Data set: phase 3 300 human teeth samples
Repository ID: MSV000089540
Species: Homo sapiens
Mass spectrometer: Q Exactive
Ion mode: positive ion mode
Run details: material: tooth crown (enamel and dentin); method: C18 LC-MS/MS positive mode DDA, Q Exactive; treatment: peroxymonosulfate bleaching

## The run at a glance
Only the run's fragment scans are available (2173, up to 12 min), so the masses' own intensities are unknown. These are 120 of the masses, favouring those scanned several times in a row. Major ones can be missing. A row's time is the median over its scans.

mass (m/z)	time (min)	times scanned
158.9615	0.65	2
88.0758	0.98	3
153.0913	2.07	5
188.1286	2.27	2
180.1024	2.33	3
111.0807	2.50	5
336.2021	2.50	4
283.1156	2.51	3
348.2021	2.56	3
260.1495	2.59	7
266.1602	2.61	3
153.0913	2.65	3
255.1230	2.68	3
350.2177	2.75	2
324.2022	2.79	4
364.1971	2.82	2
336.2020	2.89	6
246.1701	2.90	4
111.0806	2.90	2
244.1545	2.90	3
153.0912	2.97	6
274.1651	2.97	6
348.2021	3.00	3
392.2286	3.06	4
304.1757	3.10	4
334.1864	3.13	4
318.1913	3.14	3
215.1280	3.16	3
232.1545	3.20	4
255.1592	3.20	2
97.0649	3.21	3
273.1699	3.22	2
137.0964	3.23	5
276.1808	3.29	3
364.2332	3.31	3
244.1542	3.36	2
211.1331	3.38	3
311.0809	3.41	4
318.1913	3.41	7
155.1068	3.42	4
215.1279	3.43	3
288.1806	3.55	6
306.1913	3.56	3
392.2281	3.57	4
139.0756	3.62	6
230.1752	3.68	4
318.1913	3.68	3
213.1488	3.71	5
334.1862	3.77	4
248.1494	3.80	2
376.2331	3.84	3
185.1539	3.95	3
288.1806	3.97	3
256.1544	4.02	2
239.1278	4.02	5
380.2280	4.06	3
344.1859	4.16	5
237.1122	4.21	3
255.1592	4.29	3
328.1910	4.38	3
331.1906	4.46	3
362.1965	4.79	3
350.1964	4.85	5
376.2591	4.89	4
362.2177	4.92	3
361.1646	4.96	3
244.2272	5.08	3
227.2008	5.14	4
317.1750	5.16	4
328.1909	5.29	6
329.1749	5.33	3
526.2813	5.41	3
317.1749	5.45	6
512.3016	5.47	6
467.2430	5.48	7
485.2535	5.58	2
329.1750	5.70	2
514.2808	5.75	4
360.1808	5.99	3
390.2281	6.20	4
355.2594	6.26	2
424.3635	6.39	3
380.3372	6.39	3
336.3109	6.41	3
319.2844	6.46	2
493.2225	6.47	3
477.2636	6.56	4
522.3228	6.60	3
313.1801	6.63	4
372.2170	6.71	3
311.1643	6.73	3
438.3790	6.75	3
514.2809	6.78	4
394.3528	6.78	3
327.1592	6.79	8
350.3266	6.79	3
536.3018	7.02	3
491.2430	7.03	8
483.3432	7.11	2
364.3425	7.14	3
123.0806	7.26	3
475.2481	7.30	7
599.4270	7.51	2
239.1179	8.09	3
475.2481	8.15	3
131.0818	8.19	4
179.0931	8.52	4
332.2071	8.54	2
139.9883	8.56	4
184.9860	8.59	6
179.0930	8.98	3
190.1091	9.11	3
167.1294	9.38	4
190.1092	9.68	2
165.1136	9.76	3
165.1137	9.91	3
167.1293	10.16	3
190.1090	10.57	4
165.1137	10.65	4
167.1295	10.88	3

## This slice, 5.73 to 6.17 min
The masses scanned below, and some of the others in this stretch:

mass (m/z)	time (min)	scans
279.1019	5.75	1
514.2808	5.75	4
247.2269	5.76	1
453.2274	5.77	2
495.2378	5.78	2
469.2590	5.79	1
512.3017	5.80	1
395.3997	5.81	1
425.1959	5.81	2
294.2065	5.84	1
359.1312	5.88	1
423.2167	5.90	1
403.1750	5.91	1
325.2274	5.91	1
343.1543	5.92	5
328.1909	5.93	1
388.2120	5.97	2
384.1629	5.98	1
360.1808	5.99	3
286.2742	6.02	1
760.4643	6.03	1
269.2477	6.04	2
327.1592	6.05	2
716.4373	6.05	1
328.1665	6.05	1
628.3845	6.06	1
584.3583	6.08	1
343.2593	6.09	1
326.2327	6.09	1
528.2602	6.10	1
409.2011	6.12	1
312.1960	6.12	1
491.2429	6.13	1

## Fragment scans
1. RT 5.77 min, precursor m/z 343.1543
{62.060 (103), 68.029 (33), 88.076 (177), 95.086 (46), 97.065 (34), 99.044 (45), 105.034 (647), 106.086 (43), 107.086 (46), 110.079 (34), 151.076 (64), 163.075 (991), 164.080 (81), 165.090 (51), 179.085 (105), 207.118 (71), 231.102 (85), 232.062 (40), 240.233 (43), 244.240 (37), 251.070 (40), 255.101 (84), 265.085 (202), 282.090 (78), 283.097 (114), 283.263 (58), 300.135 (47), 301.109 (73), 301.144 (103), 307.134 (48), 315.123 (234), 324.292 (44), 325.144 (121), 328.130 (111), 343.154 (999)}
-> [M+H]+ of C20H22O5; probably Di(propylene glycol) dibenzoate, CC(COCC(C)OC(=O)c1ccccc1)OC(=O)c1ccccc1 or a near isomer. (p = 0.81).
Peak formulas, by exact mass:
  343.154: precursor
  328.130: C19H20O5+•
  325.144: C20H21O4+ (loss of H2O)
  315.123: C18H19O5+ (loss of C2H4)
  307.134: C20H19O3+ (loss of 2 H2O)
  301.144: C18H21O4+ (loss of C2H2O)
  301.109: C17H17O5+ (loss of C3H6)
  283.097: C17H15O4+ (loss of C3H8O)
  255.101: C16H15O3+ (loss of C4H8O2)
  231.102: C14H15O3+ (loss of C6H8O2)
  207.118: C16H15+ (loss of C4H8O5)
  179.085: C14H11+ (loss of C6H12O5)
  165.090: C10H13O2+ (loss of C10H10O3)
  163.075: C10H11O2+ (loss of C10H12O3)
  151.076: C9H11O2+ (loss of C11H12O3)
  107.086: C8H11+
  105.034: C7H5O+
  99.044: C5H7O2+
  95.086: C7H11+
Possible structures for C20H22O5 [M+H]+ (probability):
  Di(propylene glycol) dibenzoate, CC(COCC(C)OC(=O)c1ccccc1)OC(=O)c1ccccc1, p=0.50
  2-(2-benzoyloxypropoxy)propyl benzoate, CC(COC(=O)c1ccccc1)OCC(C)OC(=O)c1ccccc1, p=0.17
  other, p=0.33

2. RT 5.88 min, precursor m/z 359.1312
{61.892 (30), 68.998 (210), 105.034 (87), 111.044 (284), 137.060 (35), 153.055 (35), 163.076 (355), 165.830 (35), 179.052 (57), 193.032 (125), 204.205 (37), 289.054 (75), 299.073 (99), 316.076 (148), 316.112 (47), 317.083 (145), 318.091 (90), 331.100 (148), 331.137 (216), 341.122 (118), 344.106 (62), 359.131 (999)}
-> Best ion formula, uncertain: C20H23O4S+. (p = 0.64).
Peak formulas, by exact mass:
  359.131: precursor
  341.122: C20H21O3S+ (loss of H2O)
  331.137: C19H23O3S+ (loss of CO)
  331.100: C18H19O4S+ (loss of C2H4)
  318.091: C17H18O4S+•
  317.083: C17H17O4S+ (loss of C3H6)
  316.076: C17H16O4S+•
  299.073: C17H15O3S+ (loss of C3H8O)
  289.054: C15H13O4S+ (loss of C5H10)
  193.032: C10H9O2S+ (loss of C10H14O2)
  179.052: C10H11OS+ (loss of C10H12O3)
  163.076: C10H11O2+ (loss of C10H12O2S)
  153.055: C8H9O3+
  137.060: C8H9O2+
  111.044: C6H7O2+
  105.034: C7H5O+
  68.998: C3HO2+

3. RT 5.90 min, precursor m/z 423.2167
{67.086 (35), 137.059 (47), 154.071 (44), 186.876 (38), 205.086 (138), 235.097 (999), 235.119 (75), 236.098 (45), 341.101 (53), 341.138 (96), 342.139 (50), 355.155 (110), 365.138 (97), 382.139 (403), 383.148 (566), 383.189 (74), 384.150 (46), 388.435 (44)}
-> Best ion formula, uncertain: C26H31O5+. This scan alone may not settle the call. (p = 0.77).
Peak formulas, by exact mass:
  365.138: C22H21O5+ (loss of C4H10)
  355.155: C21H23O5+ (loss of C5H8)
  341.138: C20H21O5+ (loss of C6H10)
  235.097: C13H15O4+ (loss of C13H16O)
  205.086: C12H13O3+
  137.059: C8H9O2+

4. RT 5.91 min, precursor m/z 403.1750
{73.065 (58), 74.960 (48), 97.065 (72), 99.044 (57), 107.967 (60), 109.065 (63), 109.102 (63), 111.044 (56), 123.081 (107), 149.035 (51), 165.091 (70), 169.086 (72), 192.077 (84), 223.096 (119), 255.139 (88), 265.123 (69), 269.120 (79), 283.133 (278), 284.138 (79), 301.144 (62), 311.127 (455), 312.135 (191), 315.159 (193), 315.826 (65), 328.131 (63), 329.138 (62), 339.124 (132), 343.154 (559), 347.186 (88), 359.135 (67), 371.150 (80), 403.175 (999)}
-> Likely formula C22H26O7 ([M+H]+, ion C22H27O7+). (p = 0.89).
Peak formulas, by exact mass:
  403.175: precursor
  371.150: C21H23O6+ (loss of CH4O)
  347.186: C20H27O5+ (loss of C2O2)
  343.154: C20H23O5+ (loss of C2H4O2)
  339.124: C20H19O5+
  329.138: C19H21O5+ (loss of C3H6O2)
  328.131: C19H20O5+•
  315.159: C19H23O4+ (loss of C3H4O3)
  312.135: C19H20O4+•
  311.127: C19H19O4+ (loss of C3H8O3)
  301.144: C18H21O4+ (loss of C4H6O3)
  283.133: C18H19O3+ (loss of C4H8O4)
  265.123: C18H17O2+ (loss of C4H10O5)
  255.139: C17H19O2+ (loss of C5H8O5)
  223.096: C12H15O4+ (loss of C10H12O3)
  169.086: C9H13O3+
  165.091: C10H13O2+
  111.044: C6H7O2+
  109.102: C8H13+
  109.065: C7H9O+
  99.044: C5H7O2+
  97.065: C6H9O+
  73.065: C4H9O+

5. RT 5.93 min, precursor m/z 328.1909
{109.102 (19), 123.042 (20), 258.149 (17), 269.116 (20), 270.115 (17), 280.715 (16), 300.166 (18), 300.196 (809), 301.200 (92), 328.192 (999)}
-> Ion formula C20H26NO3+; adduct and structure open. This scan alone may not settle the call. (p = 0.91).
Peak formulas, by exact mass:
  328.192: precursor
  300.196: C19H26NO2+ (loss of CO)

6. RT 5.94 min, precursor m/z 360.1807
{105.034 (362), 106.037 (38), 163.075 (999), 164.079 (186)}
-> Tentatively Di(propylene glycol) dibenzoate, CC(COCC(C)OC(=O)c1ccccc1)OC(=O)c1ccccc1 (C20H22O5, [M+NH4]+). (p = 0.63). Class: Benzene and substituted derivatives.
Peak formulas, by exact mass:
  163.075: C10H11O2+ (loss of C10H15NO3)
  105.034: C7H5O+
Possible structures for C20H22O5 [M+NH4]+ (probability):
  Di(propylene glycol) dibenzoate, CC(COCC(C)OC(=O)c1ccccc1)OC(=O)c1ccccc1, p=0.63
  2-(2-benzoyloxypropoxy)propyl benzoate, CC(COC(=O)c1ccccc1)OCC(C)OC(=O)c1ccccc1, p=0.14
  2-(1-benzoyloxypropan-2-yloxy)propyl benzoate, CC(COC(=O)c1ccccc1)OC(C)COC(=O)c1ccccc1, p=0.06
  3-(3-benzoyloxypropoxy)propyl benzoate, O=C(OCCCOCCCOC(=O)c1ccccc1)c1ccccc1, p=0.04
  other, p=0.13

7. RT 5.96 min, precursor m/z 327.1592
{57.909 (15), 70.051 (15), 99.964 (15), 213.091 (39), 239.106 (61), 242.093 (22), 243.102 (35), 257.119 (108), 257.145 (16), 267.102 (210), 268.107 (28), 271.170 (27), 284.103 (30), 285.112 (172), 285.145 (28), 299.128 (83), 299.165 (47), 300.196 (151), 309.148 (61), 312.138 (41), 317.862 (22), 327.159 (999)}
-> Likely formula C20H22O4 ([M+H]+, ion C20H23O4+). (p = 0.85).
Peak formulas, by exact mass:
  327.159: precursor
  309.148: C20H21O3+ (loss of H2O)
  299.165: C19H23O3+ (loss of CO)
  299.128: C18H19O4+ (loss of C2H4)
  285.112: C17H17O4+ (loss of C3H6)
  271.170: C18H23O2+ (loss of C2O2)
  267.102: C17H15O3+ (loss of C3H8O)
  243.102: C15H15O3+ (loss of C5H8O)
  242.093: C15H14O3+•
  239.106: C16H15O2+ (loss of C4H8O2)
  213.091: C14H13O2+ (loss of C6H10O2)
Possible structures for C20H22O4 [M+H]+ (probability):
  Uncinatone, CC1=C(C)C2=CC(=O)c3c(O)c4c(c(O)c3C2(C)CC1)OC(C)C4, p=0.11
  CC(C)c1ccc2c(c1O)C(=O)CC1C3=C(CCC21C)COC3=O, p=0.06
  5,5-Diisopropyl-2,2'-dimethylbiphenyl-3,3',4,4'-tetrone, CC1=C(C2=C(C)C(=O)C(=O)C(C(C)C)=C2)C=C(C(C)C)C(=O)C1=O, p=0.04
  CC(C)c1cc2c(c(O)c1O)C=C1C=CC(=O)C(C)(C)C1CC2=O, p=0.03
  other, p=0.76

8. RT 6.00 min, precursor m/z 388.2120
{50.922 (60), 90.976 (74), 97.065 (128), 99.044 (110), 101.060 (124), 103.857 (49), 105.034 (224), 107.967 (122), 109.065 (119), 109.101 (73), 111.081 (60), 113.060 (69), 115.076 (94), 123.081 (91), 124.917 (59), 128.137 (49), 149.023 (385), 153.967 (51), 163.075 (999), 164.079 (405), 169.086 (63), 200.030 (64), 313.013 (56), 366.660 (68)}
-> Best ion formula, uncertain: C22H30NO5+. (p = 0.75).
Peak formulas, by exact mass:
  169.086: C9H13O3+
  163.075: C10H11O2+
  149.023: C8H5O3+
  115.076: C6H11O2+
  113.060: C6H9O2+
  111.081: C7H11O+
  109.101: C8H13+
  109.065: C7H9O+
  105.034: C7H5O+
  101.060: C5H9O2+
  99.044: C5H7O2+
  97.065: C6H9O+

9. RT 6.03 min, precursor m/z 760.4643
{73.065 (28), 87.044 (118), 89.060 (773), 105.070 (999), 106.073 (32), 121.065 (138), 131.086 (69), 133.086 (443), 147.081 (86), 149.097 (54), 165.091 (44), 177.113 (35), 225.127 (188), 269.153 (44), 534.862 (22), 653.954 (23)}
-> Low-mass fragments fit 149.097 C10H13O+, 133.086 C6H13O3+, 131.086 C10H11+, 121.065 C8H9O+, 105.070 C8H9+, 89.060 C4H9O2+, 87.044 C4H7O2+.

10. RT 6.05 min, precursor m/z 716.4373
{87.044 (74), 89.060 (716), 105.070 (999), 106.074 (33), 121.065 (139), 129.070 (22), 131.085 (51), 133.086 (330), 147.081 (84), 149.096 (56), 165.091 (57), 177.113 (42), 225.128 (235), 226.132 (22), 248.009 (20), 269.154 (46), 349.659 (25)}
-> Best ion formula, uncertain: C40H62NO10+. (p = 0.57).
Peak formulas, by exact mass:
  269.154: C18H21O2+
  225.128: C16H17O+
  165.091: C10H13O2+
  149.096: C10H13O+
  147.081: C10H11O+
  131.085: C10H11+
  121.065: C8H9O+
  105.070: C8H9+
  87.044: C4H7O2+

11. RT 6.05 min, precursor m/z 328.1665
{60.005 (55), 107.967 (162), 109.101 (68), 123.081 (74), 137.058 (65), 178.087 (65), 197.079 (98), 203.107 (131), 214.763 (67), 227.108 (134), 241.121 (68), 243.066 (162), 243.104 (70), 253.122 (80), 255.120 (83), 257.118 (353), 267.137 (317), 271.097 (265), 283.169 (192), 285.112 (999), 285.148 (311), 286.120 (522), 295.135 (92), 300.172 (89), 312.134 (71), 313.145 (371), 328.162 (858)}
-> Likely metal adduct ion. (p = 0.51)

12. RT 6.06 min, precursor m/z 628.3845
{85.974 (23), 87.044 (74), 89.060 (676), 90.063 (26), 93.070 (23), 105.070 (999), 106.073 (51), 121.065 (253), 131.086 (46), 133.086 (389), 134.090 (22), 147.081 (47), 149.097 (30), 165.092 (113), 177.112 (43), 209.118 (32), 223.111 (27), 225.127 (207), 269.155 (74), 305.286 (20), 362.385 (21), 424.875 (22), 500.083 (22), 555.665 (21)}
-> Best ion formula, uncertain: C36H54NO8+. This scan alone may not settle the call. (p = 0.76).
Peak formulas, by exact mass:
  269.155: C18H21O2+
  225.127: C16H17O+
  165.092: C10H13O2+
  147.081: C10H11O+
  131.086: C10H11+
  121.065: C8H9O+
  105.070: C8H9+
  87.044: C4H7O2+

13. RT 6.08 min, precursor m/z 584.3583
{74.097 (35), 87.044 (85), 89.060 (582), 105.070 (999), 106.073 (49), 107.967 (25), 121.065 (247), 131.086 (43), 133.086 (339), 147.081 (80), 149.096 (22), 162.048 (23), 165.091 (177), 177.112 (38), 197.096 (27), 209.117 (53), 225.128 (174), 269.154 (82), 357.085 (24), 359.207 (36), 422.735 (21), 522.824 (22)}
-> Ranked ion formulas (unconfirmed): C34H50NO7+ 0.65. Under C34H50NO7+: fragment formulas: 269.154 C18H21O2+, 225.128 C16H17O+, 209.117 C12H17O3+, 165.091 C10H13O2+, 147.081 C10H11O+, 131.086 C10H11+, 121.065 C8H9O+, 105.070 C8H9+, 87.044 C4H7O2+.

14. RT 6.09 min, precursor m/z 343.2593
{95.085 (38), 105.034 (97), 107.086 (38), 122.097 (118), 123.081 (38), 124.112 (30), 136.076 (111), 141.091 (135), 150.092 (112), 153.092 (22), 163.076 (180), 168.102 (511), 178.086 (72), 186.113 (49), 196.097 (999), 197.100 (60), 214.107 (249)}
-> Likely formula C18H31NO4 ([M+NH4]+, ion C18H35N2O4+). (p = 0.98).
Peak formulas, by exact mass:
  214.107: C10H16NO4+ (loss of C8H19N)
  186.113: C9H16NO3+ (loss of C9H19NO)
  178.086: C10H12NO2+
  168.102: C9H14NO2+ (loss of C9H21NO2)
  163.076: C10H11O2+
  150.092: C9H12NO+
  141.091: C8H13O2+
  136.076: C8H10NO+
  122.097: C8H12N+
  105.034: C7H5O+

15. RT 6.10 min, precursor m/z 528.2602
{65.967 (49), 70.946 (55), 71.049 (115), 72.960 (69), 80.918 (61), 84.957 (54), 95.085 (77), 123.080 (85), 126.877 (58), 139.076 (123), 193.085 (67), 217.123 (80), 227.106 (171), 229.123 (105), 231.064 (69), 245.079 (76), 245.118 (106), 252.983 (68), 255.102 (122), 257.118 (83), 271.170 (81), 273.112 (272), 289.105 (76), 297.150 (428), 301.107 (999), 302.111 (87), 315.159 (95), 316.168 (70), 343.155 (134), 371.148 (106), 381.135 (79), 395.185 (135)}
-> Best ion formula, uncertain: C29H38NO8+. This scan alone may not settle the call. (p = 0.66).
Peak formulas, by exact mass:
  395.185: C24H27O5+ (loss of C5H11NO3)
  381.135: C22H21O6+ (loss of C7H17NO2)
  371.148: C21H23O6+ (loss of C8H15NO2)
  343.155: C20H23O5+ (loss of C9H15NO3)
  315.159: C19H23O4+
  301.107: C17H17O5+
  297.150: C19H21O3+
  273.112: C16H17O4+
  271.170: C18H23O2+
  257.118: C16H17O3+
  255.102: C16H15O3+
  245.118: C15H17O3+
  229.123: C15H17O2+
  227.106: C15H15O2+
  217.123: C14H17O2+
  139.076: C8H11O2+
  95.085: C7H11+
  71.049: C4H7O+

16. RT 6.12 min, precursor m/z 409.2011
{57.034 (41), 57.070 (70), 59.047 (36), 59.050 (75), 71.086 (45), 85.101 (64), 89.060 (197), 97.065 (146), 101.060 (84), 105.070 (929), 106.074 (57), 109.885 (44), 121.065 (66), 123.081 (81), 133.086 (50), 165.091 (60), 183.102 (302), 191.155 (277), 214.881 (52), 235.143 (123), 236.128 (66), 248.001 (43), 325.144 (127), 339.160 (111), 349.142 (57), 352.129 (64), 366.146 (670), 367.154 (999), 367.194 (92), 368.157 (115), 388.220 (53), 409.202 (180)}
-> Best ion formula, uncertain: C25H29O5+. (p = 0.55).
Peak formulas, by exact mass:
  409.202: precursor
  367.154: C22H23O5+ (loss of C3H6)
  366.146: C22H22O5+•
  339.160: C21H23O4+ (loss of C4H6O)
  325.144: C20H21O4+ (loss of C5H8O)
  183.102: C10H15O3+
  165.091: C10H13O2+
  121.065: C8H9O+
  105.070: C8H9+
  101.060: C5H9O2+
  97.065: C6H9O+
  85.101: C6H13+
  71.086: C5H11+
  59.050: C3H7O+
  57.070: C4H9+
  57.034: C3H5O+
Possible structures for C25H28O5 [M+H]+ (probability):
  CCCc1cc2c(=O)c(-c3ccc4c(c3)OCCO4)c(CC)oc2cc1OC(C)C, p=0.18
  CCCc1cc2c(=O)c(-c3ccc4c(c3)OCO4)c(CCC)oc2cc1OC(C)C, p=0.06
  CCCc1oc2cc(OC(C)C)c(CC)cc2c(=O)c1-c1ccc2c(c1)OCCO2, p=0.06
  other, p=0.70

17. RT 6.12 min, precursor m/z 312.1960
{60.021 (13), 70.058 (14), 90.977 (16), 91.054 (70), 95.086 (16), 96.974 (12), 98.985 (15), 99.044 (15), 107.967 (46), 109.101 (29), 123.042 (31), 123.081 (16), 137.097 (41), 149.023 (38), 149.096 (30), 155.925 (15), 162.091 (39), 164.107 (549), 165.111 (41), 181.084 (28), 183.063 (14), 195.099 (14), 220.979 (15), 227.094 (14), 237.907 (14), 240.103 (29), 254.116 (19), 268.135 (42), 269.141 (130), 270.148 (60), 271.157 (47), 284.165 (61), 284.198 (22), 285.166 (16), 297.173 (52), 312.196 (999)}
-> [M+H]+ of C20H25NO2; a weak lead is CC1=CC(=O)C(C(C)C)=CC1=Nc1cc(C(C)C)c(O)cc1C or something close to it. (p = 0.51).
Peak formulas, by exact mass:
  312.196: precursor
  284.165: C18H22NO2+ (loss of C2H4)
  269.141: C17H19NO2+•
  268.135: C17H18NO2+ (loss of C3H8)
  240.103: C15H14NO2+ (loss of C5H12)
  164.107: C10H14NO+ (loss of C10H12O)
  162.091: C10H12NO+ (loss of C10H14O)
  149.096: C10H13O+ (loss of C10H13NO)
  137.097: C9H13O+ (loss of C11H13NO)
  109.101: C8H13+
  91.054: C7H7+
Possible structures for C20H25NO2 [M+H]+ (probability):
  CC1=CC(=O)C(C(C)C)=CC1=Nc1cc(C(C)C)c(O)cc1C, p=0.42
  CC1=C(C)C(=Nc2c(C)c(C)c(O)c(C)c2C)C(C)=C(C)C1=O, p=0.05
  other, p=0.53

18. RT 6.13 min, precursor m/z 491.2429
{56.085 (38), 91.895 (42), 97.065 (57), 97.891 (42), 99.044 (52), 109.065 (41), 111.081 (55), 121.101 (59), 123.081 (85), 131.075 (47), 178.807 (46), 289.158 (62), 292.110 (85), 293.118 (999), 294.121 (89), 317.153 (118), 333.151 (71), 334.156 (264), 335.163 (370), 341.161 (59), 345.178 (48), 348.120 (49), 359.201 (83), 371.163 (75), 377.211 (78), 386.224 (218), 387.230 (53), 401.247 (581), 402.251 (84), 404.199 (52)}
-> Best ion formula, uncertain: C30H35O6+. (p = 0.64).
Peak formulas, by exact mass:
  401.247: C28H33O2+ (loss of C2H2O4)
  386.224: C27H30O2+•
  377.211: C25H29O3+ (loss of C5H6O3)
  371.163: C25H23O3+ (loss of C5H12O3)
  359.201: C25H27O2+ (loss of C5H8O4)
  335.163: C22H23O3+ (loss of C8H12O3)
  334.156: C22H22O3+•
  333.151: C22H21O3+ (loss of C8H14O3)
  317.153: C22H21O2+ (loss of C8H14O4)
  293.118: C19H17O3+ (loss of C11H18O3)
  289.158: C21H21O+
  121.101: C9H13+
  111.081: C7H11O+
  109.065: C7H9O+
  99.044: C5H7O2+
  97.065: C6H9O+

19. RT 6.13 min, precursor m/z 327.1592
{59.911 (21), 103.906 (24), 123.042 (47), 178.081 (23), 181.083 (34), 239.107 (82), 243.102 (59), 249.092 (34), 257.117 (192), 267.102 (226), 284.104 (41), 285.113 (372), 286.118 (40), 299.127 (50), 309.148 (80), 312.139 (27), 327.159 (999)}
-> Ion formula C20H23O4+; adduct and structure open. (p = 1.00).
Peak formulas, by exact mass:
  327.159: precursor
  309.148: C20H21O3+ (loss of H2O)
  285.113: C17H17O4+ (loss of C3H6)
  284.104: C17H16O4+•
  267.102: C17H15O3+ (loss of C3H8O)
  257.117: C16H17O3+ (loss of C4H6O)
  249.092: C17H13O2+
  243.102: C15H15O3+ (loss of C5H8O)
  239.107: C16H15O2+ (loss of C4H8O2)

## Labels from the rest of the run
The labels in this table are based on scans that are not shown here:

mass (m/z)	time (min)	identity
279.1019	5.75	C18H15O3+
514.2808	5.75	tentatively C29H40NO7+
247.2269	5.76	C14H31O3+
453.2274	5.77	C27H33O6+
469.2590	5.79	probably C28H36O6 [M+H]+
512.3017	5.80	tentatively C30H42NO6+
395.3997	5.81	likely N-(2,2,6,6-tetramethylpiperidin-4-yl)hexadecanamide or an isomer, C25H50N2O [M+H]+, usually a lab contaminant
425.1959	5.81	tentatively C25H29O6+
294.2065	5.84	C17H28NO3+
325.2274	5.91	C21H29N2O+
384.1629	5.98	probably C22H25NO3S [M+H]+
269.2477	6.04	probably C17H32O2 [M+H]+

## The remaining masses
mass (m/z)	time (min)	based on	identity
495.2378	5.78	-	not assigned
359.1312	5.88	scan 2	tentatively C20H23O4S+
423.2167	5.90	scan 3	tentatively C26H31O5+
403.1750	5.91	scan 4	probably C22H26O7 [M+H]+
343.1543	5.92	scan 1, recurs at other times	likely Di(propylene glycol) dibenzoate or an isomer, C20H22O5 [M+H]+, usually a lab contaminant (perhaps background, or a peak's tail)
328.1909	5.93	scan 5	probably C20H26NO3+
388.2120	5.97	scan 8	tentatively C22H30NO5+
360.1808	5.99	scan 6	tentatively Di(propylene glycol) dibenzoate, C20H22O5 [M+NH4]+, usually a lab contaminant
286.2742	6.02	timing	probably [M+NH4]+ of the molecule that gives 269.2477 (C17H32O2)
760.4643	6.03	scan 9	not assigned
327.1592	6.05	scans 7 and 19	probably C20H22O4 [M+H]+
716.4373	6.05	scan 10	tentatively C40H62NO10+
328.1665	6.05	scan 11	probably a metal adduct ion
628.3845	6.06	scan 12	tentatively C36H54NO8+
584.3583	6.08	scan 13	not assigned
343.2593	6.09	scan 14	probably C18H31NO4 [M+NH4]+
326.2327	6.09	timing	probably [M+H]+ of the molecule that gives 343.2593 (C18H31NO4)
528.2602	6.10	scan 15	tentatively C29H38NO8+
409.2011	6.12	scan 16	tentatively C25H29O5+
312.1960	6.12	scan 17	tentatively CC1=CC(=O)C(C(C)C)=CC1=Nc1cc(C(C)C)c(O)cc1C or an isomer, C20H25NO2 [M+H]+
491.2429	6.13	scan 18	tentatively C30H35O6+

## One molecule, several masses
- At 6.04 min, 2 masses probably come from one molecule, C17H32O2: 269.2477 [M+H]+ and 286.2742 [M+NH4]+.
- At 6.09 min, 2 masses probably come from one molecule, C18H31NO4: 343.2593 [M+NH4]+ and 326.2327 [M+H]+.